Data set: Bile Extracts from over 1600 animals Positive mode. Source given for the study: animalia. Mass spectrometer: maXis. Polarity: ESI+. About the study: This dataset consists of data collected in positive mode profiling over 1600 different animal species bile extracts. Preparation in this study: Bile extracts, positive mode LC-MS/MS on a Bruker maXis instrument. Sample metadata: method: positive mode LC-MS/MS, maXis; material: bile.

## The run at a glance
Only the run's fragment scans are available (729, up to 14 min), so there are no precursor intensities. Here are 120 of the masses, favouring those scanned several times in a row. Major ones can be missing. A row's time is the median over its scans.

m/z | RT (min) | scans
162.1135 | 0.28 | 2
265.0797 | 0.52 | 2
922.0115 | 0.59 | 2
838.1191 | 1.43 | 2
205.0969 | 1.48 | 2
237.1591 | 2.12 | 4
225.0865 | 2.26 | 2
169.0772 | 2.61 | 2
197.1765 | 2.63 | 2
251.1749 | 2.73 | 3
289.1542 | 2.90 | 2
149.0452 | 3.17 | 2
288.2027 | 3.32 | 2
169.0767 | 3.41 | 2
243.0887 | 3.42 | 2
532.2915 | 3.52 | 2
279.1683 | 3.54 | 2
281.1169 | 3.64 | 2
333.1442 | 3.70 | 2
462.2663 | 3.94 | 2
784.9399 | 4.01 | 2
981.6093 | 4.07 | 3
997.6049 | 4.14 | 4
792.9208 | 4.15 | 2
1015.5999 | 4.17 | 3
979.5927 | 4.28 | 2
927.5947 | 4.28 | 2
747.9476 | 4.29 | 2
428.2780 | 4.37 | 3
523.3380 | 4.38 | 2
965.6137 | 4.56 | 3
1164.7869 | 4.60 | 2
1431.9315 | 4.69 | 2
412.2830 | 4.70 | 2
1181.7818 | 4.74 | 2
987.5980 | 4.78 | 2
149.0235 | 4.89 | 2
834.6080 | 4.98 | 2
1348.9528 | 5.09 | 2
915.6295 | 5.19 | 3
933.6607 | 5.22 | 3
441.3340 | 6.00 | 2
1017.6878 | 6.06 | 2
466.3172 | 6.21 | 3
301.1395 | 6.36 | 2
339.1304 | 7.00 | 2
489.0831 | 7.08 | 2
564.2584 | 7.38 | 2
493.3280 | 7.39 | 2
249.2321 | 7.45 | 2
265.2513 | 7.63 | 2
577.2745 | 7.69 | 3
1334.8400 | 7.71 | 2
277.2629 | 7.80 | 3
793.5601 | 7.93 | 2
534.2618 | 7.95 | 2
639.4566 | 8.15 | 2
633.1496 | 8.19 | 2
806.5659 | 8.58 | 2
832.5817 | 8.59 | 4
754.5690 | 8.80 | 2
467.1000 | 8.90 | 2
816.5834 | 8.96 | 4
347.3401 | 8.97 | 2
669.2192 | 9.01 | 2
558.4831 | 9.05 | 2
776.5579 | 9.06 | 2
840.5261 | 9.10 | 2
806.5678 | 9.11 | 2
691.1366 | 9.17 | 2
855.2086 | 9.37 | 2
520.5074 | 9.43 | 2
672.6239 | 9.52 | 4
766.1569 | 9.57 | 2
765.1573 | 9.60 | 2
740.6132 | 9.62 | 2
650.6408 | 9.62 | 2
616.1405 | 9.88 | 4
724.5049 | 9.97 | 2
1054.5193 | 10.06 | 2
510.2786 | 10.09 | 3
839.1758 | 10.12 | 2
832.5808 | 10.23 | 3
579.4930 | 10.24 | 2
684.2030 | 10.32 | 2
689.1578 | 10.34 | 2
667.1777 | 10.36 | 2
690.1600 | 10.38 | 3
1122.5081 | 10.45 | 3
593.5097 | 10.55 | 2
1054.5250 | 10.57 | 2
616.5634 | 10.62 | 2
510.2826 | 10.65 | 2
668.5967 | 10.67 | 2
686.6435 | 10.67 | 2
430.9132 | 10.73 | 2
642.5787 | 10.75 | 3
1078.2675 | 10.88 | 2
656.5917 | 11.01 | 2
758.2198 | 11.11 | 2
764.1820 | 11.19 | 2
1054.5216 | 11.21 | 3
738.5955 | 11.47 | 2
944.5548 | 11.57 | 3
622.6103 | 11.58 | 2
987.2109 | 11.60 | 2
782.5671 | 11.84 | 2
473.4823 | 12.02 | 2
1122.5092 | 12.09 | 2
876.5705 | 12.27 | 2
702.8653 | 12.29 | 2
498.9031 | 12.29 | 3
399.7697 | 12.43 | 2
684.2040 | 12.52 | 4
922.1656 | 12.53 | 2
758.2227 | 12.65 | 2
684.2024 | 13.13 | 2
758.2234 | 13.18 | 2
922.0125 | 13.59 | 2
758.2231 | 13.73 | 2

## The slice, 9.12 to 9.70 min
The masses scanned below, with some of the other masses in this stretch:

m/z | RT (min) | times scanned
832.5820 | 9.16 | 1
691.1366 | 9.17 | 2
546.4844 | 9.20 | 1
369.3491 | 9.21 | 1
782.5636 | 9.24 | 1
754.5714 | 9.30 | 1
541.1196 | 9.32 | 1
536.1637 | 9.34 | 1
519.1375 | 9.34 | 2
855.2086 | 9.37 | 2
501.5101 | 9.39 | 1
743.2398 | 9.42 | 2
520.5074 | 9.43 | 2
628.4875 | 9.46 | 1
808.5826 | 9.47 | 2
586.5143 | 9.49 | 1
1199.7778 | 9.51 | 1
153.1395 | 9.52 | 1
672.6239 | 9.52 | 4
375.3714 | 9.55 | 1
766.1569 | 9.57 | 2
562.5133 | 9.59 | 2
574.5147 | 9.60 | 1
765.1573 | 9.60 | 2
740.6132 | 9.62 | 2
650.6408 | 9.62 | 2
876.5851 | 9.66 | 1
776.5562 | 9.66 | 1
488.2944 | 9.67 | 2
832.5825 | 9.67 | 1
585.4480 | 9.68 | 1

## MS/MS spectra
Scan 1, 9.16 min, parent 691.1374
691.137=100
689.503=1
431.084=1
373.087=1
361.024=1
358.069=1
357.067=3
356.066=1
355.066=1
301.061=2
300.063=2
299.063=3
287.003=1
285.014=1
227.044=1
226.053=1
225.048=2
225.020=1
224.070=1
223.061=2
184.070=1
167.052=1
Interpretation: Likely inorganic or metal-containing ion. This scan alone may not settle the call.

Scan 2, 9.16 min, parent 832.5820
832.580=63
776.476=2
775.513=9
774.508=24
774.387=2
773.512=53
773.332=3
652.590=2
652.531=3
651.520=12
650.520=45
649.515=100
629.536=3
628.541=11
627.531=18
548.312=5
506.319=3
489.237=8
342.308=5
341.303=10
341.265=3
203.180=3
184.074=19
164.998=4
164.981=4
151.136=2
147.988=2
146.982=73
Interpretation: Best ion formula, uncertain: C46H84NNaO8P+.
Fragment ions: m/z 832.580 C46H84NNaO8P+ (precursor); m/z 774.508 C42H74NNaO8P+ loss of C4H10; m/z 773.512 C43H75NaO8P+ loss of C3H9N; m/z 548.312 C28H48NNaO6P+; m/z 489.237 C25H39NaO6P+; m/z 341.303 C21H41O3+; m/z 146.982 C2H5NaO4P+

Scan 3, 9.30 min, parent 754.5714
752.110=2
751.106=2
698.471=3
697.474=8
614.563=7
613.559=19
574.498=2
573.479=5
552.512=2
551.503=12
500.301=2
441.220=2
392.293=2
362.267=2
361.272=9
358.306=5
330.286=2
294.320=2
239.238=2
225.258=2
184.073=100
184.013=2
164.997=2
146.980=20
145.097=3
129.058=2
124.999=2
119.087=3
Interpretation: Candidate ion formulas, none certain: C41H82NNaO7P+ 0.17.

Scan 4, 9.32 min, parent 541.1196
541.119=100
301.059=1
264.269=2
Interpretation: Likely siloxane background ion. This scan alone may not settle the call.

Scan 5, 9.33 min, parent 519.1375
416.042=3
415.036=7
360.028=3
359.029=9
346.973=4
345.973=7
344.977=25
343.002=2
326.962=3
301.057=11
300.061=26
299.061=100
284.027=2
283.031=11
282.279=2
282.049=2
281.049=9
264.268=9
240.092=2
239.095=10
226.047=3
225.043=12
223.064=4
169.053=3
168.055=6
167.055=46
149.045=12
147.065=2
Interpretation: Likely siloxane background ion.

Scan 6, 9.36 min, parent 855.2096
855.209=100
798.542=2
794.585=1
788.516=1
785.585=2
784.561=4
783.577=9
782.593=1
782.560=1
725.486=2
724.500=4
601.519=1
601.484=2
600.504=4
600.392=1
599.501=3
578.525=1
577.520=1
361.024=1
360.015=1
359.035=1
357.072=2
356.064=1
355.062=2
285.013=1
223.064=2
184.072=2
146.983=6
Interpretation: Best ion formula, uncertain: C42H40NaO18+. This scan alone may not settle the call.

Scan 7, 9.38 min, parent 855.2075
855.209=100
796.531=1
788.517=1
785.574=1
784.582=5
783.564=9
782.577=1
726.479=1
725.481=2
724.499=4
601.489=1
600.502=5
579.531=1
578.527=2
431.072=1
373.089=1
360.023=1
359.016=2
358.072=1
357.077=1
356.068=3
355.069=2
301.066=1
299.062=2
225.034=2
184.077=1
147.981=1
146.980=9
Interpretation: Best ion formula, uncertain: C42H40NaO18+. This scan alone may not settle the call.

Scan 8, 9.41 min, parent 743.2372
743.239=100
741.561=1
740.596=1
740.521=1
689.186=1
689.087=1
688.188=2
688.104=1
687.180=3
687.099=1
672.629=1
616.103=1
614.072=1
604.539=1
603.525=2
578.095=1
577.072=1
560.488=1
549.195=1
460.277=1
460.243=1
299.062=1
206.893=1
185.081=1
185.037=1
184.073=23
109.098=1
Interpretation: Losses from the precursor: C4H8 to 687.180. Candidate ion formulas, none certain: C33H43O19+ 0.36.

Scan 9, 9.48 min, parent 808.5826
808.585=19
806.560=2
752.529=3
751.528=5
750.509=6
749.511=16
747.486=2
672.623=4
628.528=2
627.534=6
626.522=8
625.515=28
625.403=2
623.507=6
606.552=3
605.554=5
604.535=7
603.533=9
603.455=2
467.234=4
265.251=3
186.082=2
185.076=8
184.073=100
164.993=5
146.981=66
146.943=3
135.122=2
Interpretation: Probably PC 38:5, C46H82NO8P, as [M+H]+. This scan alone may not settle the call.
Fragment ions: m/z 808.585 C46H83NO8P+ (precursor); m/z 751.528 C43H76O8P+ loss of C3H7N; m/z 750.509 C42H73NO8P+ loss of C4H10; m/z 749.511 C43H74O8P+ loss of C3H9N; m/z 627.534 C41H71O4+; m/z 605.554 C39H73O4+; m/z 603.533 C39H71O4+; m/z 184.073 C5H15NO4P+; m/z 164.993 C4H6O5P+

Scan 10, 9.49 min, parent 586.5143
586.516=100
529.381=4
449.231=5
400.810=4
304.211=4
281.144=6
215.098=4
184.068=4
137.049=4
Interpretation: Best ion formula, uncertain: C38H68NO3+. This scan alone may not settle the call.

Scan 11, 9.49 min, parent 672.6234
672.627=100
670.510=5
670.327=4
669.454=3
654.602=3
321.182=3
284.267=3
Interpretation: Best ion formula, uncertain: C42H83NNaO3+. This ion alone may not settle the call.

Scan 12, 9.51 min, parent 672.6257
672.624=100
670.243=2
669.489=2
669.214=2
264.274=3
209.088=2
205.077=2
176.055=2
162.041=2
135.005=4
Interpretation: Best ion formula, uncertain: C42H83NNaO3+. This ion alone may not settle the call.

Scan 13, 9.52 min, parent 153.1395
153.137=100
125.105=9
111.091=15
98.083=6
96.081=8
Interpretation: Best ion formula, uncertain: C9H17N2+. Likely class: Azepanes. This scan alone may not settle the call.
Fragment ions: m/z 153.137 C9H17N2+ (precursor); m/z 111.091 C6H11N2+ loss of C3H6; m/z 96.081 C6H10N+ loss of C3H7N

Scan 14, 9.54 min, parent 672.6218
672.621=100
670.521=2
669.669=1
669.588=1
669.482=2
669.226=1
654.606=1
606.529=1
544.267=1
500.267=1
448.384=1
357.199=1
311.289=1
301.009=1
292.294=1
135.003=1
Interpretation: The ion is C42H83NNaO3+. This ion alone may not settle the call.

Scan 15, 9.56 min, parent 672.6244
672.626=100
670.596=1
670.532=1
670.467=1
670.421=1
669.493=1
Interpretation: The ion is C42H83NNaO3+. This ion alone may not settle the call.

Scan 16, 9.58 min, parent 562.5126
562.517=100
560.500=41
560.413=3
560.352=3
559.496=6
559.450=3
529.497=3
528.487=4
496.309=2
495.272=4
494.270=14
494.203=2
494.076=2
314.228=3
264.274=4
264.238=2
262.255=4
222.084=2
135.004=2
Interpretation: Best ion formula, uncertain: C36H68NO3+. This scan alone may not settle the call.

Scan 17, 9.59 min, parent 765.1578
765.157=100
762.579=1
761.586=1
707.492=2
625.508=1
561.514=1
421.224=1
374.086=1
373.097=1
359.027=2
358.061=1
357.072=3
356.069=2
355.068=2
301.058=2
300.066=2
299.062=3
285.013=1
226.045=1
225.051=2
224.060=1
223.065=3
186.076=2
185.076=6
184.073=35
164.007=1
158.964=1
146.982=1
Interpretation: Likely siloxane background ion. This scan alone may not settle the call.

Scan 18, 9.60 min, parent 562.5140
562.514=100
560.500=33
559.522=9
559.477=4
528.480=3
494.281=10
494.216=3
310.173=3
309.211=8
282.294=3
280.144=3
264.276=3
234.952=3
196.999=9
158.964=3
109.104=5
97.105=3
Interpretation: Best ion formula, uncertain: C36H68NO3+. This scan alone may not settle the call.

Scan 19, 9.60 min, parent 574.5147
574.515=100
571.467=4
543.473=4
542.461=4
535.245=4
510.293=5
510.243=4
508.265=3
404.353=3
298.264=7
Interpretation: The ion is C35H69NNaO3+. This ion alone may not settle the call.

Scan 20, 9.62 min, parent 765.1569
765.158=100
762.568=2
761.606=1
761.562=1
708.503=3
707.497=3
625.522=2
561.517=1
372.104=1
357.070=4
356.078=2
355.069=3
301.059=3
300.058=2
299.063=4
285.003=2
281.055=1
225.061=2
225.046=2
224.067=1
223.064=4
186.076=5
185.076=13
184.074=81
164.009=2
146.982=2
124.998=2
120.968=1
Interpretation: Likely siloxane background ion. This scan alone may not settle the call.

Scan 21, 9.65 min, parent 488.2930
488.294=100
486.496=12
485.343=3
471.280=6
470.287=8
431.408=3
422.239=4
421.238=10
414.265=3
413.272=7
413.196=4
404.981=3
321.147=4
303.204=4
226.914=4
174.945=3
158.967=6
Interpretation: The ion is C26H43NNaO6+. Likely class: Steroids and steroid derivatives. This scan alone may not settle the call.
Fragment ions: m/z 488.294 C26H43NNaO6+ (precursor); m/z 470.287 C26H41NNaO5+ loss of H2O

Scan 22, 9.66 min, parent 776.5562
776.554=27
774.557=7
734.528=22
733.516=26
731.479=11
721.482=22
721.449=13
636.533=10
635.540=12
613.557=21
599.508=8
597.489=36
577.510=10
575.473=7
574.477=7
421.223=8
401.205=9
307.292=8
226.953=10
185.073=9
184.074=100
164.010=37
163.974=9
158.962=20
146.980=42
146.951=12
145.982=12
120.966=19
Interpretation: Best ion formula, uncertain: C45H79NO7P+.
Fragment ions: m/z 776.554 C45H79NO7P+ (precursor); m/z 733.516 C43H74O7P+ loss of C2H5N; m/z 635.540 C43H71O3+; m/z 613.557 C41H73O3+; m/z 164.010 C4H7NO4P+; m/z 163.974 C3H3NO5P+

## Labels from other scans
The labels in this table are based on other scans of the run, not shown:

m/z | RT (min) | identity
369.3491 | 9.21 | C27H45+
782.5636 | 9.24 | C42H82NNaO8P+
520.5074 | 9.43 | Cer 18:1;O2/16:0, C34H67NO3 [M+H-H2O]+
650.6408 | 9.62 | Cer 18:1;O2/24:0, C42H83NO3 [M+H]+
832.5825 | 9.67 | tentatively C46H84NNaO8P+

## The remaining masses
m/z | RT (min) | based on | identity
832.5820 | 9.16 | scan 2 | tentatively C46H84NNaO8P+
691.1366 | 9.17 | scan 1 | probably an inorganic or metal-containing ion
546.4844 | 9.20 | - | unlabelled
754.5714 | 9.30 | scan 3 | unlabelled
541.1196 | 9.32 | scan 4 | probably a siloxane background ion
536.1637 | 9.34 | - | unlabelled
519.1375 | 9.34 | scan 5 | probably a siloxane background ion
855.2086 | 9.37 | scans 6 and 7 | tentatively C42H40NaO18+
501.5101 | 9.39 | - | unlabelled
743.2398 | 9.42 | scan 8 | unlabelled
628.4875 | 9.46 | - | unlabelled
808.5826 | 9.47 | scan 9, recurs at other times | likely PC 38:5, C46H82NO8P [M+H]+ (perhaps background, or a peak's tail)
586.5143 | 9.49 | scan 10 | tentatively C38H68NO3+
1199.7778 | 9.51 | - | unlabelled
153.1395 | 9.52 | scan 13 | tentatively C9H17N2+
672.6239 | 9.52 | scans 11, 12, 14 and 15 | tentatively C42H83NNaO3+
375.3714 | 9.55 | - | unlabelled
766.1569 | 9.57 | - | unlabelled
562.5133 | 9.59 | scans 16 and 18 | tentatively C36H68NO3+
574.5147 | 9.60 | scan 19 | probably C35H69NNaO3+
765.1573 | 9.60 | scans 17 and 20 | probably a siloxane background ion
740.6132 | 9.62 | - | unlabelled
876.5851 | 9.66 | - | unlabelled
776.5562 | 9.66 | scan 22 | tentatively C45H79NO7P+
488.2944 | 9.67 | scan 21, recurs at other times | probably C26H43NNaO6+ (perhaps background, or a peak's tail)
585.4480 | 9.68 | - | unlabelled